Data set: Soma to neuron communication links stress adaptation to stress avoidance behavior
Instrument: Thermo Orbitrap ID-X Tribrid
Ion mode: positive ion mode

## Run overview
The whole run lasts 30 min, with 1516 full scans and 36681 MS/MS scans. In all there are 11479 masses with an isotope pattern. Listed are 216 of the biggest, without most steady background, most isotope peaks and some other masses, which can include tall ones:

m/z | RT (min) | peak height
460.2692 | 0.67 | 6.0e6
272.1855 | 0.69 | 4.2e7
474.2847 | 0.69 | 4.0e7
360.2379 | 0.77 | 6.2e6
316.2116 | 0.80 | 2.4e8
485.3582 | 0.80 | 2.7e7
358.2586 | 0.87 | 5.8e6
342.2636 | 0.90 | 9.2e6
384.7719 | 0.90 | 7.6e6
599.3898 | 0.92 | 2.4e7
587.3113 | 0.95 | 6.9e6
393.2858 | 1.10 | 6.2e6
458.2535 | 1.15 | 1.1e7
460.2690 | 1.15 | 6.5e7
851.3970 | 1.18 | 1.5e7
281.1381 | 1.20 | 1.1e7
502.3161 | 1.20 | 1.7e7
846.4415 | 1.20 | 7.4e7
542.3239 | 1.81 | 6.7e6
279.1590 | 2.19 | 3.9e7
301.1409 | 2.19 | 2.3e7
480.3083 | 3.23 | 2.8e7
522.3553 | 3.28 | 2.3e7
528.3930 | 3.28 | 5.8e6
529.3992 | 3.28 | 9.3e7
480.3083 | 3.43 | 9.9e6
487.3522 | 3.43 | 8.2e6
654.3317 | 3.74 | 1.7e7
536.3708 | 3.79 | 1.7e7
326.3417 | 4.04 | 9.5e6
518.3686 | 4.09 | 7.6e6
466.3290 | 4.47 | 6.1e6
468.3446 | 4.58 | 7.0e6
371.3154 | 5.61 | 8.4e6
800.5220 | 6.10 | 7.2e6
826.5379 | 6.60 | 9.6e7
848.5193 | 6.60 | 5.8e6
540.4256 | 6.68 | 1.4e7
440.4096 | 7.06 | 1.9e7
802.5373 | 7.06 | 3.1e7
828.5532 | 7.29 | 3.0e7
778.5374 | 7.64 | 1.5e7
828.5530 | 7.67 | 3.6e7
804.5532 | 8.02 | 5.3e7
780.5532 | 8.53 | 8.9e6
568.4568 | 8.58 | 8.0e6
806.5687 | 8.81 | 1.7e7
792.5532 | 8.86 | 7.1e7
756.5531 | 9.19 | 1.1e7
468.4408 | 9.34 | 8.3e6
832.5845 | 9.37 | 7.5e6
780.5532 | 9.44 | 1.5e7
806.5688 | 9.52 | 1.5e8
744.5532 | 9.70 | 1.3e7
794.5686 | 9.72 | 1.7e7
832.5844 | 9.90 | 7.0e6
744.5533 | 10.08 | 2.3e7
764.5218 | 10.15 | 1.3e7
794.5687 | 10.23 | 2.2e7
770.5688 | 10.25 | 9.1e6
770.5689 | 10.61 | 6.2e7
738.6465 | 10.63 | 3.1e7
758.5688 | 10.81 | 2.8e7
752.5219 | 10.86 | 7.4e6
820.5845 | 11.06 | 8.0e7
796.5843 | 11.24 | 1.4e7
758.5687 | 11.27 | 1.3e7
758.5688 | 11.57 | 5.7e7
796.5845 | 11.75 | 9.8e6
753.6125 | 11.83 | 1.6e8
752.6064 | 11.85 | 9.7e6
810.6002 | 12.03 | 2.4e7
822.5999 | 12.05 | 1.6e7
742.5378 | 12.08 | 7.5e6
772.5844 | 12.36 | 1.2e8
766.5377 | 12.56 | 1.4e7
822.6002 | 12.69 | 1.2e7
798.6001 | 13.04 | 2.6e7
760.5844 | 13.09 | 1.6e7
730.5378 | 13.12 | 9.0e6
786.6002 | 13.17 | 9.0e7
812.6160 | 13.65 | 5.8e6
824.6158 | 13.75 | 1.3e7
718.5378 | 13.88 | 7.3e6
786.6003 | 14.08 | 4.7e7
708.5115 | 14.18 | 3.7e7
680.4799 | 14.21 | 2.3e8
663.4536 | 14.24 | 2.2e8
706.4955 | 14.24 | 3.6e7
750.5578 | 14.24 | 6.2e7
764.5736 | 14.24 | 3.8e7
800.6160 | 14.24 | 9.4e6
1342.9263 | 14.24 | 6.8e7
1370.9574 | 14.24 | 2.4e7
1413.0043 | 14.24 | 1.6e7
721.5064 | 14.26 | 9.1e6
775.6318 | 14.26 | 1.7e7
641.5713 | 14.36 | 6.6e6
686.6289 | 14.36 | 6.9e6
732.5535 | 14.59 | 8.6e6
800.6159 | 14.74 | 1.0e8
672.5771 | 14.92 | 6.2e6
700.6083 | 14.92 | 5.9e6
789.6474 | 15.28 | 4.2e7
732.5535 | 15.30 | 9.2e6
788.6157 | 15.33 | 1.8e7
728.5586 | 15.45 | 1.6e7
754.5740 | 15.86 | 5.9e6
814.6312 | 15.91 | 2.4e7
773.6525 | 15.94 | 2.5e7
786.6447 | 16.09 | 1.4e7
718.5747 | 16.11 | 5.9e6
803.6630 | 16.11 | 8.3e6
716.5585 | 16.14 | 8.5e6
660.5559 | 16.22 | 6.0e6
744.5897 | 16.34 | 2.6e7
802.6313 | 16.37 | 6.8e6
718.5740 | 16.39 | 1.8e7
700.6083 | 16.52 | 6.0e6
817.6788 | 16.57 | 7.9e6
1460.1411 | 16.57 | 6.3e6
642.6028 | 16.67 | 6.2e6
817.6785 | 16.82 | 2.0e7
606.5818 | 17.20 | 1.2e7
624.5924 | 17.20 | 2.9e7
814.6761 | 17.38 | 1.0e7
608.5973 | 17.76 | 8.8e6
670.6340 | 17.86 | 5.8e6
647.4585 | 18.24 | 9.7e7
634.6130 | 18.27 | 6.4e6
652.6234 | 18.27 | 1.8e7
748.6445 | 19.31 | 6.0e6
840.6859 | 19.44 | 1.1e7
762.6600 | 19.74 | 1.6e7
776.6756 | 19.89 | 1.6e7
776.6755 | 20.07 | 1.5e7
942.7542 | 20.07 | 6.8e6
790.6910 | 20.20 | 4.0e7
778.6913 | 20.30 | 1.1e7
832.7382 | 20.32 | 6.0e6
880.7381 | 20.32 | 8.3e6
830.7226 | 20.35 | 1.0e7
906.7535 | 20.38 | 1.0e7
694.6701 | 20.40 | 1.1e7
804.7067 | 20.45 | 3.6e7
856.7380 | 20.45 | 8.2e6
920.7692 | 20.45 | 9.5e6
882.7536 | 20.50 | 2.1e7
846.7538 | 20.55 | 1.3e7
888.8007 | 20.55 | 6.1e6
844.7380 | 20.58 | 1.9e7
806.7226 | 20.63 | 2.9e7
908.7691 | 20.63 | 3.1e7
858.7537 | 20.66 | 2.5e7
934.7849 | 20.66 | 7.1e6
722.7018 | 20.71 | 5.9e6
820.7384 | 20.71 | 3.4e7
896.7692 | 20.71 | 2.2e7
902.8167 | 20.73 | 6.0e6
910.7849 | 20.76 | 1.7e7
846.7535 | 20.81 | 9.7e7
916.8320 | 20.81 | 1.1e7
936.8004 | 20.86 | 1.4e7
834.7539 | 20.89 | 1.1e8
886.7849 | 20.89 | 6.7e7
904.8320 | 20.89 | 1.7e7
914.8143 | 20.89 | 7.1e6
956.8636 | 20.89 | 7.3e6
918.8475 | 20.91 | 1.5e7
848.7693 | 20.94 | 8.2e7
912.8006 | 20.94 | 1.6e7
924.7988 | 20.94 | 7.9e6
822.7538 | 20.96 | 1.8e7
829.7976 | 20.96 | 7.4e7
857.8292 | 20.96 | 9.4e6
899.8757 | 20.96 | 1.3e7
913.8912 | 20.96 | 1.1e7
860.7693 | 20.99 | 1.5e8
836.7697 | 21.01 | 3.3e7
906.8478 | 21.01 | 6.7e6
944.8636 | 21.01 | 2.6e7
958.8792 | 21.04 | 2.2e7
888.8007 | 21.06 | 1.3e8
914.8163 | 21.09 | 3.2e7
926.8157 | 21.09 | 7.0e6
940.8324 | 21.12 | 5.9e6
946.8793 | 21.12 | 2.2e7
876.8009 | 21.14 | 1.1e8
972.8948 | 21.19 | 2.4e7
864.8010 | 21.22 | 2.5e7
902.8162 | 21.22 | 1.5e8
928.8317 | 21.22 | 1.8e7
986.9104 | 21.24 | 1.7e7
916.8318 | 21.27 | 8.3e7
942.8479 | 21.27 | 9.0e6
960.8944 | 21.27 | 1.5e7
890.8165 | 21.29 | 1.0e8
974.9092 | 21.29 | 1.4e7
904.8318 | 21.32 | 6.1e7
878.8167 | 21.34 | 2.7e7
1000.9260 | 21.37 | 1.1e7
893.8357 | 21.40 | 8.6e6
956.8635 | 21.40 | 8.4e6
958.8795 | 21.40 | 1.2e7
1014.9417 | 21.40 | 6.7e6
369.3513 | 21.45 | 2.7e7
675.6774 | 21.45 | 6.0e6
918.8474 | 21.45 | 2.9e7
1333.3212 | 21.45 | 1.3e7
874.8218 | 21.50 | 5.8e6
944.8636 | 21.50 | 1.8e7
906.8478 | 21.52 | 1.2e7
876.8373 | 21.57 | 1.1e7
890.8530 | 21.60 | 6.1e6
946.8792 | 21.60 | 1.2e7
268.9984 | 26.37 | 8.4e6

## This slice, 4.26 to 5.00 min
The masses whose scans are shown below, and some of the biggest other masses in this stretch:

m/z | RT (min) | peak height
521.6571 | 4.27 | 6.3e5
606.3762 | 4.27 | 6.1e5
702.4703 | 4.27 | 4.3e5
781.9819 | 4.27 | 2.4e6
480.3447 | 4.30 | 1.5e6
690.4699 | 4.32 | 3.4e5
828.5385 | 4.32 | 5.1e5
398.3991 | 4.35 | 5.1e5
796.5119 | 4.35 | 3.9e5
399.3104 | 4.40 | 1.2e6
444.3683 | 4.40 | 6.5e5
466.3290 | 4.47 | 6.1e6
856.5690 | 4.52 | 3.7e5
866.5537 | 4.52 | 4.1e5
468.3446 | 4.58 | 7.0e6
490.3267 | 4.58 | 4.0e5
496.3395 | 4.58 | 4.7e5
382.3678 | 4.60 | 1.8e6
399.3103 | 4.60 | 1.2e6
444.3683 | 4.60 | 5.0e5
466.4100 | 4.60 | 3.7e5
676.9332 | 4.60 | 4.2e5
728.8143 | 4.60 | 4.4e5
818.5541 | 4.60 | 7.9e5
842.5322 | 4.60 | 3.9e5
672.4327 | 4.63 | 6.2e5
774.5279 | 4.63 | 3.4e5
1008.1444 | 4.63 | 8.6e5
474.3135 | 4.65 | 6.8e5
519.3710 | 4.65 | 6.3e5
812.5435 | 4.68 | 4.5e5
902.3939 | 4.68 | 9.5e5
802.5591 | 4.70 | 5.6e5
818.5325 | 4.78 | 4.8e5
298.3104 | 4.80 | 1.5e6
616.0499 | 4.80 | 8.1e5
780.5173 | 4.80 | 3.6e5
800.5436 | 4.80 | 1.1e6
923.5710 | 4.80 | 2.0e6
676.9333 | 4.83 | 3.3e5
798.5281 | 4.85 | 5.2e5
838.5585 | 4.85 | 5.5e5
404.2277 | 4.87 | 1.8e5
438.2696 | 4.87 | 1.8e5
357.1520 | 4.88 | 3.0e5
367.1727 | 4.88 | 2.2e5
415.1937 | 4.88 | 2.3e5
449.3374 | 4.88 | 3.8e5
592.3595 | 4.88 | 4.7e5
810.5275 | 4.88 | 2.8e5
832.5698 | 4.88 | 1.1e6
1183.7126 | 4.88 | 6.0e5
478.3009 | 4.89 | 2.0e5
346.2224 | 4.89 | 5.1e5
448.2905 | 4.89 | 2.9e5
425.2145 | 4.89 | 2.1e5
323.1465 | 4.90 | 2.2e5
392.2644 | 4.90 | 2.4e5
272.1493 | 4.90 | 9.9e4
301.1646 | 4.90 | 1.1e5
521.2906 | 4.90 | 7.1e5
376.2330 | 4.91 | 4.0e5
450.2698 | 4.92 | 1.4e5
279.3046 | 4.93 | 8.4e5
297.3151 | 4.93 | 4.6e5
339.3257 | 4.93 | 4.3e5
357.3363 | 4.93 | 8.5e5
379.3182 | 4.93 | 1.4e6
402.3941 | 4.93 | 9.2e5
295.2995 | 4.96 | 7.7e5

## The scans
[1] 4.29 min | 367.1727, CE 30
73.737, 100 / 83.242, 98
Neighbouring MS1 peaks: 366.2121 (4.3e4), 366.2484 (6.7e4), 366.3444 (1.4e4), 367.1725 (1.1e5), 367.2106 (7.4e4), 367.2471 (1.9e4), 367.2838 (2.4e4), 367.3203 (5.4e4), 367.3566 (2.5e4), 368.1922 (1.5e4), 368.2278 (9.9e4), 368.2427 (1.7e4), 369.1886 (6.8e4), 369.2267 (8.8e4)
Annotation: Best ion formula, uncertain: C17H28NaO7+. This ion alone may not settle the call. Much of the strong signal is not assigned to this ion. The spectrum may be mixed.

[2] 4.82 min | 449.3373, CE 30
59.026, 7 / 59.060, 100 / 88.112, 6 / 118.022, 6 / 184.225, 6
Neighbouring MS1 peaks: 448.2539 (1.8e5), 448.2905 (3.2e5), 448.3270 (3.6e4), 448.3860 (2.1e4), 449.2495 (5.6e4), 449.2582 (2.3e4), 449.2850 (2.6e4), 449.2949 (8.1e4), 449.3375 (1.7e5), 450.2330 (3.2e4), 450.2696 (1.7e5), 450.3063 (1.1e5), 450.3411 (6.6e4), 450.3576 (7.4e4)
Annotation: Best ion formula, uncertain: C26H45N2O4+. A better scan would help confirm this. The spectrum may be mixed.
Peaks: 59.060 C2H7N2+; 88.112 C5H14N+

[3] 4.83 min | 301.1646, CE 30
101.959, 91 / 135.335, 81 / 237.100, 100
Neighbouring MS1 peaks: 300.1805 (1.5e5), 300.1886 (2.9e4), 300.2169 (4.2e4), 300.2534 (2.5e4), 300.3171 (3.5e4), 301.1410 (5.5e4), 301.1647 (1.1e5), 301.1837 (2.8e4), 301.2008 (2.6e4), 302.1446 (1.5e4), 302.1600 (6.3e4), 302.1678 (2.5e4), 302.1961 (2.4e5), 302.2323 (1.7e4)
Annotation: Ion formula C15H25O6+; adduct and structure open. This ion alone may not settle the call. Much of the strong signal is not assigned to this ion. The spectrum may be mixed.

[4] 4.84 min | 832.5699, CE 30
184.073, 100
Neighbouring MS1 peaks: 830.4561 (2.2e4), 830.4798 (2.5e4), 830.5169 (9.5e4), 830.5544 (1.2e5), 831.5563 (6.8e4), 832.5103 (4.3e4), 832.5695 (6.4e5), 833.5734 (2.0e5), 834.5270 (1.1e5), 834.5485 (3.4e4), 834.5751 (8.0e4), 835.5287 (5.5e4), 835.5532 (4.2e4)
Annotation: Best ion formula, uncertain: C44H83NO11P+. Class: Glycerophospholipids.
Possible structures for C44H82NO11P [M+H]+ (probability): p-isopgf2-pc, CCCCCCCCCCCCCCCC(=O)OCC(COP(=O)([O-])OCC[N+](C)(C)C)OC(=O)CCCC=CCC1C(O)CC(O)C1C=CC(O)CCCCC: 0.10; CCCCCCCCCCCCCCCC(=O)OC(COC(=O)CCCCCCC1C(O)CC(=O)C1C=CC(O)CCCCC)COP(=O)([O-])OCC[N+](C)(C)C: 0.03; other: 0.87
Peaks: 184.073 C5H15NO4P+

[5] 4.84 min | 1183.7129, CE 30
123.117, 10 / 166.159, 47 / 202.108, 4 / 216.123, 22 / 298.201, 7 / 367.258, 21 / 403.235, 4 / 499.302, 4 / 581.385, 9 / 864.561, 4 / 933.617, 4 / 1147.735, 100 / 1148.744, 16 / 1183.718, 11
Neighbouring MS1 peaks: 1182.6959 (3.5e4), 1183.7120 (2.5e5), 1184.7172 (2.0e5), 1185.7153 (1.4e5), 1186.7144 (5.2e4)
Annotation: Mass differences fit HCl to 1147.735. By mass alone: 166.159 C11H20N+, 123.117 C9H15+. No formula scored well. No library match.

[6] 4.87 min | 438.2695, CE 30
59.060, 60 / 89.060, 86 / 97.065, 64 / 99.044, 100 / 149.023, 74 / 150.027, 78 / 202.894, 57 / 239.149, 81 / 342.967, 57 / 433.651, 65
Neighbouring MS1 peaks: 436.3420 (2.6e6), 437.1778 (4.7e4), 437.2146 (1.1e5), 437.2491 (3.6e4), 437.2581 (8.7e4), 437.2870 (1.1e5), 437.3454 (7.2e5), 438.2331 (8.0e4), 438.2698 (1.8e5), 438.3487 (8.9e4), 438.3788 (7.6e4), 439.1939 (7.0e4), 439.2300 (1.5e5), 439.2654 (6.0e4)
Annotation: Best ion formula, uncertain: C20H40NO9+. This ion alone may not settle the call. The spectrum may be mixed.
Peaks: 89.060 C4H9O2+; 97.065 C6H9O+; 99.044 C5H7O2+; 149.023 C8H5O3+; 239.149 C10H23O6+

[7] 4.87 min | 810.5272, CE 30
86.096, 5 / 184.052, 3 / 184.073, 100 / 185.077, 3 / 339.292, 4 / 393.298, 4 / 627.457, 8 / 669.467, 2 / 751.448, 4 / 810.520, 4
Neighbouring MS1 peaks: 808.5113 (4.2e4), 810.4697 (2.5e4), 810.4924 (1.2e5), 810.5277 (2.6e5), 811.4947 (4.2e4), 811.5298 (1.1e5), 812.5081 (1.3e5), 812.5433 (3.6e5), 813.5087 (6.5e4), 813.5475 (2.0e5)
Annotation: Ion formula C42H78NNaO10P+; adduct and structure open. Class: Glycerophospholipids. This ion alone may not settle the call.
Peaks: 86.096 C5H12N+; 810.520 C42H78NNaO10P+ (precursor)

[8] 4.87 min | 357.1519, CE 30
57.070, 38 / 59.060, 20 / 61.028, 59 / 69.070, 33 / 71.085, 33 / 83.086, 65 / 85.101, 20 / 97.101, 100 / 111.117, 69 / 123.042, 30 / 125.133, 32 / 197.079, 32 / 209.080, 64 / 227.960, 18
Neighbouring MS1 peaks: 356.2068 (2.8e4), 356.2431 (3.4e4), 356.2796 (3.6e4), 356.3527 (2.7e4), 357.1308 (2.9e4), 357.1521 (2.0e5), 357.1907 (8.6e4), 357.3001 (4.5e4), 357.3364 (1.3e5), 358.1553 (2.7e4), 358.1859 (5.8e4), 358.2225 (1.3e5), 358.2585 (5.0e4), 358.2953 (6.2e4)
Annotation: Formula candidates: C15H26NaO8+, score 0.67; C13H21N6O6+, score 0.09. If right, neutral C15H26O8, [M+Na]+. If C15H26NaO8+: assigned ions: 197.079 C8H14NaO4+, 125.133 C9H17+, 123.042 C5H8NaO2+, 111.117 C8H15+, 97.101 C7H13+, 85.101 C6H13+, 83.086 C6H11+, 71.085 C5H11+, 69.070 C5H9+, 61.028 C2H5O2+, 57.070 C4H9+. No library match. The spectrum may be mixed.

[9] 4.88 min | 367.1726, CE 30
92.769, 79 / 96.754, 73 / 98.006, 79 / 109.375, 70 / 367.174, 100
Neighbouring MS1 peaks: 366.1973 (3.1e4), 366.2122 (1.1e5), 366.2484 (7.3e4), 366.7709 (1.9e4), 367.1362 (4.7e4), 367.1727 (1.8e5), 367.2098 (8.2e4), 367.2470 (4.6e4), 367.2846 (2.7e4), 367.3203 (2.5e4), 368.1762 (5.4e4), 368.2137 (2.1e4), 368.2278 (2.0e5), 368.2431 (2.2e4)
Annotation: Ion formula C17H28NaO7+; adduct and structure open. This ion alone may not settle the call. Much of the strong signal is not assigned to this ion. The spectrum may be mixed.

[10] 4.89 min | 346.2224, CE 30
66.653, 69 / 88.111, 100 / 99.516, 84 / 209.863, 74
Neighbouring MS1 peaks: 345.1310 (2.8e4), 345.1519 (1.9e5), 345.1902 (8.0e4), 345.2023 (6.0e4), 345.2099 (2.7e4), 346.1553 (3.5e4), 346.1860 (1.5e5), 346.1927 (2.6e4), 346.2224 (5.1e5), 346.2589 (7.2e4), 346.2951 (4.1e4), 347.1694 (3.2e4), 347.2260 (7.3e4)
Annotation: Best ion formula, uncertain: C17H32NO6+. A better scan would help confirm this. Much of the strong signal is not assigned to this ion.

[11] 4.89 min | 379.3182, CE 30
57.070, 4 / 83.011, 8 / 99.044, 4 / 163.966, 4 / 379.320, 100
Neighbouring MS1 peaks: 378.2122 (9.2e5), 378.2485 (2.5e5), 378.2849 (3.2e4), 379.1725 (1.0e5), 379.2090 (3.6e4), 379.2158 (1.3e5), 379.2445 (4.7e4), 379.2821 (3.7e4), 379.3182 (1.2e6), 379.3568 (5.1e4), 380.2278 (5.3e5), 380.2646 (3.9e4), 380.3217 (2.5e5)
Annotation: Likely formula C22H44O3 ([M+Na]+, ion C22H44NaO3+). This ion alone may not settle the call.
Peaks: 57.070 C4H9+; 83.011 C2H4NaO2+; 99.044 C5H7O2+; 379.320 C22H44NaO3+ (precursor)

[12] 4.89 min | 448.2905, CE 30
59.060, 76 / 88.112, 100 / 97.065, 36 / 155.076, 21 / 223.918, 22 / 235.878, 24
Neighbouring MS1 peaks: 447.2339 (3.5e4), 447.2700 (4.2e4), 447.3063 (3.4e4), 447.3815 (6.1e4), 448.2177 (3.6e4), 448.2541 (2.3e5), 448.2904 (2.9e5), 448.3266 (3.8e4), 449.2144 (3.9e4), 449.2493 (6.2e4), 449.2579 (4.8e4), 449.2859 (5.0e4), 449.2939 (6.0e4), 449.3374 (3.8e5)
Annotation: By mass alone: 97.065 C6H9O+, 88.112 C5H14N+, 59.060 C2H7N2+. No formula scored well. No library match. The spectrum may be mixed.

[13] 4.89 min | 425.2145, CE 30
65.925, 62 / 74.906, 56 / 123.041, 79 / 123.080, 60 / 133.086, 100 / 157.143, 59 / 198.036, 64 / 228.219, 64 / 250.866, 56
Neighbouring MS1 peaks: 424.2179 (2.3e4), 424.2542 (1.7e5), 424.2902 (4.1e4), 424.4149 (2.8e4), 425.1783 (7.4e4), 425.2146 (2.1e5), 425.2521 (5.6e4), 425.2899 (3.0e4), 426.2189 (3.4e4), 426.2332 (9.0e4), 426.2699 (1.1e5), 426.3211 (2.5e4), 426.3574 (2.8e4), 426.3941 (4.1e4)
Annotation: Best ion formula, uncertain: C20H34NaO8+. This ion alone may not settle the call.
Peaks: 123.041 C5H8NaO2+; 123.080 C8H11O+; 133.086 C6H13O3+

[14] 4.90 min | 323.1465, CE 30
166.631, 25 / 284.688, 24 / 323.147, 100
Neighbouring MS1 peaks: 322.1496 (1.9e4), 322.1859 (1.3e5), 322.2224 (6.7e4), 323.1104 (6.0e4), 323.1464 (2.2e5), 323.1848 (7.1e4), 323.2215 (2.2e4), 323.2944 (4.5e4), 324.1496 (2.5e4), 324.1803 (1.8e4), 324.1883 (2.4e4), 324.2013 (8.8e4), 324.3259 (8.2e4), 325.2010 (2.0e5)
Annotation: Ion formula C15H24NaO6+; adduct and structure open. This ion alone may not settle the call.

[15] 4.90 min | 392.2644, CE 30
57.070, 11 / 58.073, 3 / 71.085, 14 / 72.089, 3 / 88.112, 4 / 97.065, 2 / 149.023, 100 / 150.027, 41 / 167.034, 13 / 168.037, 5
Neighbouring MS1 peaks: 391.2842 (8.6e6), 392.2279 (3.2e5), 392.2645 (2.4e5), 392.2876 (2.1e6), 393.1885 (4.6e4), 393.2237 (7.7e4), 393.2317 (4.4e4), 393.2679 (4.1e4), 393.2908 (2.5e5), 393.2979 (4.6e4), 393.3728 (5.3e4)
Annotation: Best ion formula, uncertain: C19H38NO7+. This ion alone may not settle the call. The spectrum may be mixed.
Peaks: 57.070 C4H9+; 71.085 C5H11+; 88.112 C5H14N+; 149.023 C8H5O3+; 167.034 C8H7O4+

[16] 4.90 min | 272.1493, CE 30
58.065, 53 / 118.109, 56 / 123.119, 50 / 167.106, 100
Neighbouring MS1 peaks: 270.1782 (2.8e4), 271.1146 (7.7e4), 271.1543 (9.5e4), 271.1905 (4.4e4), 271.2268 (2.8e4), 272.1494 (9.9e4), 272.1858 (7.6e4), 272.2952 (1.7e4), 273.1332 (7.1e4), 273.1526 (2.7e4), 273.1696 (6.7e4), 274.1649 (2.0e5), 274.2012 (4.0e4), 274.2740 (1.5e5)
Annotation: Best ion formula, uncertain: C13H22NO5+. A better scan would help confirm this.
Peaks: 58.065 C3H8N+; 167.106 C10H15O2+

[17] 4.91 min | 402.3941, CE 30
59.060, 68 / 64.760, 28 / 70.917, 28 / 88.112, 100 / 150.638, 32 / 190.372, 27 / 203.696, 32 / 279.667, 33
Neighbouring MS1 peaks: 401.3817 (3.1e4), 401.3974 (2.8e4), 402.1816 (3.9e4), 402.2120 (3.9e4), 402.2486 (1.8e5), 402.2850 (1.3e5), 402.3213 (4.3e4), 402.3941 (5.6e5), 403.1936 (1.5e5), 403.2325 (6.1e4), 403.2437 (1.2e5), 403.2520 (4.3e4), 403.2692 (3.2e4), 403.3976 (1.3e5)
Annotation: Best ion formula, uncertain: C24H52NO3+. Much of the strong signal is not assigned to this ion. The spectrum may be mixed.

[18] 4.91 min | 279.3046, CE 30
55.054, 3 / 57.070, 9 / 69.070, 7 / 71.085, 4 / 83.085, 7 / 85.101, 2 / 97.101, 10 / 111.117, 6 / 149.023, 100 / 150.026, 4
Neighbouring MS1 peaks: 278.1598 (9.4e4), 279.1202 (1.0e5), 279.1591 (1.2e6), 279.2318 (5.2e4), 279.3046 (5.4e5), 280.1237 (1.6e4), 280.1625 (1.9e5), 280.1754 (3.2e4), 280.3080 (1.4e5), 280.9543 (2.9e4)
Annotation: Ion formula C20H39+; adduct and structure open. A better scan would help confirm this. Much of the strong signal is not assigned to this ion. The spectrum may be mixed.

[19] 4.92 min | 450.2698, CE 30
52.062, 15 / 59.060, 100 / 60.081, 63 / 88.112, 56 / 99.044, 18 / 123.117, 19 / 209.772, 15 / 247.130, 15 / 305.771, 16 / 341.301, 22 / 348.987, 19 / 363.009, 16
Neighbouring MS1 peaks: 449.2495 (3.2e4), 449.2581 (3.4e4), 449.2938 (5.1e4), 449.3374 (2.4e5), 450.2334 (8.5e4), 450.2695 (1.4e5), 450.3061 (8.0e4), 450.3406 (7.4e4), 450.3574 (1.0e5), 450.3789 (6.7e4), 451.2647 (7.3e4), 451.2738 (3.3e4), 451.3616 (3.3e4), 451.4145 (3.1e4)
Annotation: By mass alone: 99.044 C5H7O2+, 88.112 C5H14N+, 60.081 C3H10N+, 59.060 C2H7N2+. No formula scored well. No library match. The spectrum may be mixed.

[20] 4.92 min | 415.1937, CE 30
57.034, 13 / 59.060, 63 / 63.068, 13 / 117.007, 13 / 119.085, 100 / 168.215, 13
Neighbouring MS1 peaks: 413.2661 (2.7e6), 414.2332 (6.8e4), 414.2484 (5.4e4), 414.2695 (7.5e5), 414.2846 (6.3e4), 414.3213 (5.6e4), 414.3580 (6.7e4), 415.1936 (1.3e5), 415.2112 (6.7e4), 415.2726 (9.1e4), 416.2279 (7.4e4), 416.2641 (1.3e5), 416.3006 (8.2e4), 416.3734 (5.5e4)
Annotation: By mass alone: 119.085 C9H11+, 59.060 C2H7N2+, 57.034 C3H5O+. No formula scored well. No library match. The spectrum may be mixed.

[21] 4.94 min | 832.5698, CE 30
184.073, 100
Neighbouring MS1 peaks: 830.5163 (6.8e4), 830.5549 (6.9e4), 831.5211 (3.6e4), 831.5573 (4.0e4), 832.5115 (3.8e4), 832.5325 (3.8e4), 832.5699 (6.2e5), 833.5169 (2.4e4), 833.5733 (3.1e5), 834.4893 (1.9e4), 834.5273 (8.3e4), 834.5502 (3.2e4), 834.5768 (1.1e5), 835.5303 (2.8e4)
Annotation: Best ion formula, uncertain: C44H83NO11P+.
Possible structures for C44H82NO11P [M+H]+ (probability): p-isopgf2-pc, CCCCCCCCCCCCCCCC(=O)OCC(COP(=O)([O-])OCC[N+](C)(C)C)OC(=O)CCCC=CCC1C(O)CC(O)C1C=CC(O)CCCCC: 0.10; CCCCCCCCCCCCCCCC(=O)OC(COC(=O)CCCCCCC1C(O)CC(=O)C1C=CC(O)CCCCC)COP(=O)([O-])OCC[N+](C)(C)C: 0.03; other: 0.87
Peaks: 184.073 C5H15NO4P+

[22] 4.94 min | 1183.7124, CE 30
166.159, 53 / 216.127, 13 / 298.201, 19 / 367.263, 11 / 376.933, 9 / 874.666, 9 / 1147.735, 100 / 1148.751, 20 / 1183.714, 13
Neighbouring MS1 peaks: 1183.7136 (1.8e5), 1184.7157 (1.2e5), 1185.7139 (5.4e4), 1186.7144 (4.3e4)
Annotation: Mass differences fit HCl to 1147.735. By mass alone: 166.159 C11H20N+. No formula scored well. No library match.

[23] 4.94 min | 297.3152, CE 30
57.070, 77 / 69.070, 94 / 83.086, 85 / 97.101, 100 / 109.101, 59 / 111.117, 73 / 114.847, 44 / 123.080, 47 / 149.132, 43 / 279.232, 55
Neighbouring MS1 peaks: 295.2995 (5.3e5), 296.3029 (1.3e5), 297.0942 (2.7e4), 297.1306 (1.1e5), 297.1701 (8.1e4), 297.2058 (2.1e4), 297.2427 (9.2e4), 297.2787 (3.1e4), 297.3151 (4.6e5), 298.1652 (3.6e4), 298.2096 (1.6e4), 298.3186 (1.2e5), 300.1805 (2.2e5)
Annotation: Likely formula C20H40O ([M+H]+, ion C20H41O+).
Possible structures for C20H40O [M+H]+ (probability): phytol, CC(=CCO)CCCC(C)CCCC(C)CCCC(C)C: 0.29; 17-methylnonadecan-2-one, CCC(C)CCCCCCCCCCCCCCC(C)=O: 0.12; 10-methylnonadecan-2-one, CCCCCCCCCC(C)CCCCCCCC(C)=O: 0.10; 13-methylnonadecan-2-one, CCCCCCC(C)CCCCCCCCCCC(C)=O: 0.07; 2-eicosanone, CCCCCCCCCCCCCCCCCCC(C)=O: 0.07; other: 0.35
Peaks: 57.070 C4H9+; 69.070 C5H9+; 83.086 C6H11+; 97.101 C7H13+; 109.101 C8H13+; 111.117 C8H15+

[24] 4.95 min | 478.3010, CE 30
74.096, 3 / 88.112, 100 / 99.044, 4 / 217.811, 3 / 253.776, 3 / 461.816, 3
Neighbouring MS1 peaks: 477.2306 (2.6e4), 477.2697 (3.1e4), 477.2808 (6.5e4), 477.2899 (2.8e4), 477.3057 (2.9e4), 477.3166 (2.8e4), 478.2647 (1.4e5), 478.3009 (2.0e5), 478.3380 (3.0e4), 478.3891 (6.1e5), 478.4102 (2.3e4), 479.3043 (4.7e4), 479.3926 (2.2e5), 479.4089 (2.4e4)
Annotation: By mass alone: 88.112 C5H14N+. Formula candidates: C23H44NO9+, score 0.82. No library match. The spectrum may be mixed.

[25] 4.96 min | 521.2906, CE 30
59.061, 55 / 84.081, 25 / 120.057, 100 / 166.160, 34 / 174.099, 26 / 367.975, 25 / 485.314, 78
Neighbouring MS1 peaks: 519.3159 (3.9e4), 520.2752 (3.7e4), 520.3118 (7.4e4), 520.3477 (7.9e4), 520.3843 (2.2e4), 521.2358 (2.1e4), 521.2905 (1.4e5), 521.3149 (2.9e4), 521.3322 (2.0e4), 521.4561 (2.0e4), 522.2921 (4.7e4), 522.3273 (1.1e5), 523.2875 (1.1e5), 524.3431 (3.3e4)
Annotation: Mass differences fit HCl to 485.314. By mass alone: 84.081 C5H10N+, 59.061 C2H7N2+. No formula scored well. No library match.

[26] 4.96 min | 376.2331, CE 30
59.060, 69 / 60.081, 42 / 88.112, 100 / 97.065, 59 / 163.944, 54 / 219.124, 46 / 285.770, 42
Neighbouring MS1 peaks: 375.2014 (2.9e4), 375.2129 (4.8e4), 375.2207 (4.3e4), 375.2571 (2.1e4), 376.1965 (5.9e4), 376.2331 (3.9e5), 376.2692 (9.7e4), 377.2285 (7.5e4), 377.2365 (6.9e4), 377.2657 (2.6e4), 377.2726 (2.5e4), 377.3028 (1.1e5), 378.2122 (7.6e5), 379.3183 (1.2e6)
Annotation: Best ion formula, uncertain: C18H34NO7+. A better scan would help confirm this.

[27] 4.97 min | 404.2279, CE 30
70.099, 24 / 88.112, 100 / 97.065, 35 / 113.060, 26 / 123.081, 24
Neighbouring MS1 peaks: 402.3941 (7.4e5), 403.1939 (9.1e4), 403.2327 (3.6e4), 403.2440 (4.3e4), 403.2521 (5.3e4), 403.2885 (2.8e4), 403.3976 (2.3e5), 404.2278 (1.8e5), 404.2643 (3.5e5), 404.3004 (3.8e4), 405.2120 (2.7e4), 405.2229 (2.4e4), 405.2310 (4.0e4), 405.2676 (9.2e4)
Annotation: By mass alone: 97.065 C6H9O+, 88.112 C5H14N+. No formula scored well. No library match. The spectrum may be mixed.

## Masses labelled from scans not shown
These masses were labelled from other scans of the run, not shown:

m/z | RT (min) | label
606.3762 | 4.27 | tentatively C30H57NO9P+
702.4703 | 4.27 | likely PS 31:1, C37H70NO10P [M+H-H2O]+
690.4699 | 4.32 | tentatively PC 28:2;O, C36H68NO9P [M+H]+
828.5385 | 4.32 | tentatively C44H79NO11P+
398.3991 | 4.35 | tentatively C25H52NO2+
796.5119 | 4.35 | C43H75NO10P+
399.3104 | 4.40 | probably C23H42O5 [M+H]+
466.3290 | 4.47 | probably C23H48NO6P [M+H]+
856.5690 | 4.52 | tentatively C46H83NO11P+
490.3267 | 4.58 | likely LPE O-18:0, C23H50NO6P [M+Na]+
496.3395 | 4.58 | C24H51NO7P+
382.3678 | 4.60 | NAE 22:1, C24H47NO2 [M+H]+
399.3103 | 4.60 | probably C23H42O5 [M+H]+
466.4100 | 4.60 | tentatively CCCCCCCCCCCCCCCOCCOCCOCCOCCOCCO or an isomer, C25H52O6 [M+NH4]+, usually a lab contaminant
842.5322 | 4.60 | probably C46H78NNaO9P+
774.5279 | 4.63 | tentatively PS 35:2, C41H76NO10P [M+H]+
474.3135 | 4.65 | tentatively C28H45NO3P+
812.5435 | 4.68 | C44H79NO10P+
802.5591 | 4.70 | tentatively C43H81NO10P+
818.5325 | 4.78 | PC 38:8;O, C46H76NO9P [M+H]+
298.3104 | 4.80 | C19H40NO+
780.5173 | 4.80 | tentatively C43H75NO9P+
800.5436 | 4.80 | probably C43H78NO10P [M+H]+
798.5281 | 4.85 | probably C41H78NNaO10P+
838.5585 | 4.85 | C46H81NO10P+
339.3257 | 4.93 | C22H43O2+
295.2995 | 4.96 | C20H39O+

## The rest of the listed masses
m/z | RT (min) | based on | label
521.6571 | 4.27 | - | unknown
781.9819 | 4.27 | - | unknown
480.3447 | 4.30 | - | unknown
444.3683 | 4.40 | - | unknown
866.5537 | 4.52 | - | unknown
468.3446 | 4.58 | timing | probably [M+H]+ of the molecule that gives 490.3267 (likely LPE O-18:0)
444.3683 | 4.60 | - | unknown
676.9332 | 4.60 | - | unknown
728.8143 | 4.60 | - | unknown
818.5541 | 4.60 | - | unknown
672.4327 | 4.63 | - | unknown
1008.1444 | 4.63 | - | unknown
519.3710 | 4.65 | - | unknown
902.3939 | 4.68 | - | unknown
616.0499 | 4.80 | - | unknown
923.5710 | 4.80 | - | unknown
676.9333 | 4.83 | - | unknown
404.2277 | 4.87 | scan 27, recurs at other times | unknown (perhaps background, or a peak's tail)
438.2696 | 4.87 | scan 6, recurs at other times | tentatively C20H40NO9+ (the spectrum may be mixed) (perhaps background, or a peak's tail)
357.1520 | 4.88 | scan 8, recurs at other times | unknown (perhaps background, or a peak's tail)
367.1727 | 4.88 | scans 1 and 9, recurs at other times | tentatively C17H28NaO7+ (the spectrum may be mixed) (perhaps background, or a peak's tail)
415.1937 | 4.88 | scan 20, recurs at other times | unknown (perhaps background, or a peak's tail)
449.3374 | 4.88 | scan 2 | tentatively C26H45N2O4+ (the spectrum may be mixed)
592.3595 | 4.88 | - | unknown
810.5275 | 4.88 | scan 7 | probably C42H78NNaO10P+
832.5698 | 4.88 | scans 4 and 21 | tentatively C44H83NO11P+
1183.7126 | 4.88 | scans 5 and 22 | unknown
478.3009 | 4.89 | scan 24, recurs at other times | unknown (perhaps background, or a peak's tail)
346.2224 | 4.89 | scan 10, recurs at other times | tentatively C17H32NO6+ (the spectrum may be mixed) (perhaps background, or a peak's tail)
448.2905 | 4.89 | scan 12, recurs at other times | unknown (perhaps background, or a peak's tail)
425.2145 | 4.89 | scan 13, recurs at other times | tentatively C20H34NaO8+ (perhaps background, or a peak's tail)
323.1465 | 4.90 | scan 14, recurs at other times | probably C15H24NaO6+ (perhaps background, or a peak's tail)
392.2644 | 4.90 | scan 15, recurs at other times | tentatively C19H38NO7+ (the spectrum may be mixed) (perhaps background, or a peak's tail)
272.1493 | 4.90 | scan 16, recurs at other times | tentatively C13H22NO5+ (perhaps background, or a peak's tail)
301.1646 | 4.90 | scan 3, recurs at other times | probably C15H25O6+ (the spectrum may be mixed) (perhaps background, or a peak's tail)
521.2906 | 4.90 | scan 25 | unknown
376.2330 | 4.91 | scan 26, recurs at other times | tentatively C18H34NO7+ (perhaps background, or a peak's tail)
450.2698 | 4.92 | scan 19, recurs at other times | unknown (perhaps background, or a peak's tail)
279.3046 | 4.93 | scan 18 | probably C20H39+ (the spectrum may be mixed)
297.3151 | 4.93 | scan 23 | probably C20H40O [M+H]+
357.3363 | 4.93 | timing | probably [M+H]+ of the molecule that gives 379.3182 (C22H44O3)
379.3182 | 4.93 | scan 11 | probably C22H44O3 [M+Na]+
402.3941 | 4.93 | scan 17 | tentatively C24H52NO3+ (the spectrum may be mixed)

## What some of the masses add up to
- At 4.58 min, 2 masses probably come from one molecule, likely LPE O-18:0 (C23H50NO6P): 490.3267 [M+Na]+ and 468.3446 [M+H]+.
- At 4.93 min, 2 masses probably come from one molecule, C22H44O3: 379.3182 [M+Na]+ and 357.3363 [M+H]+.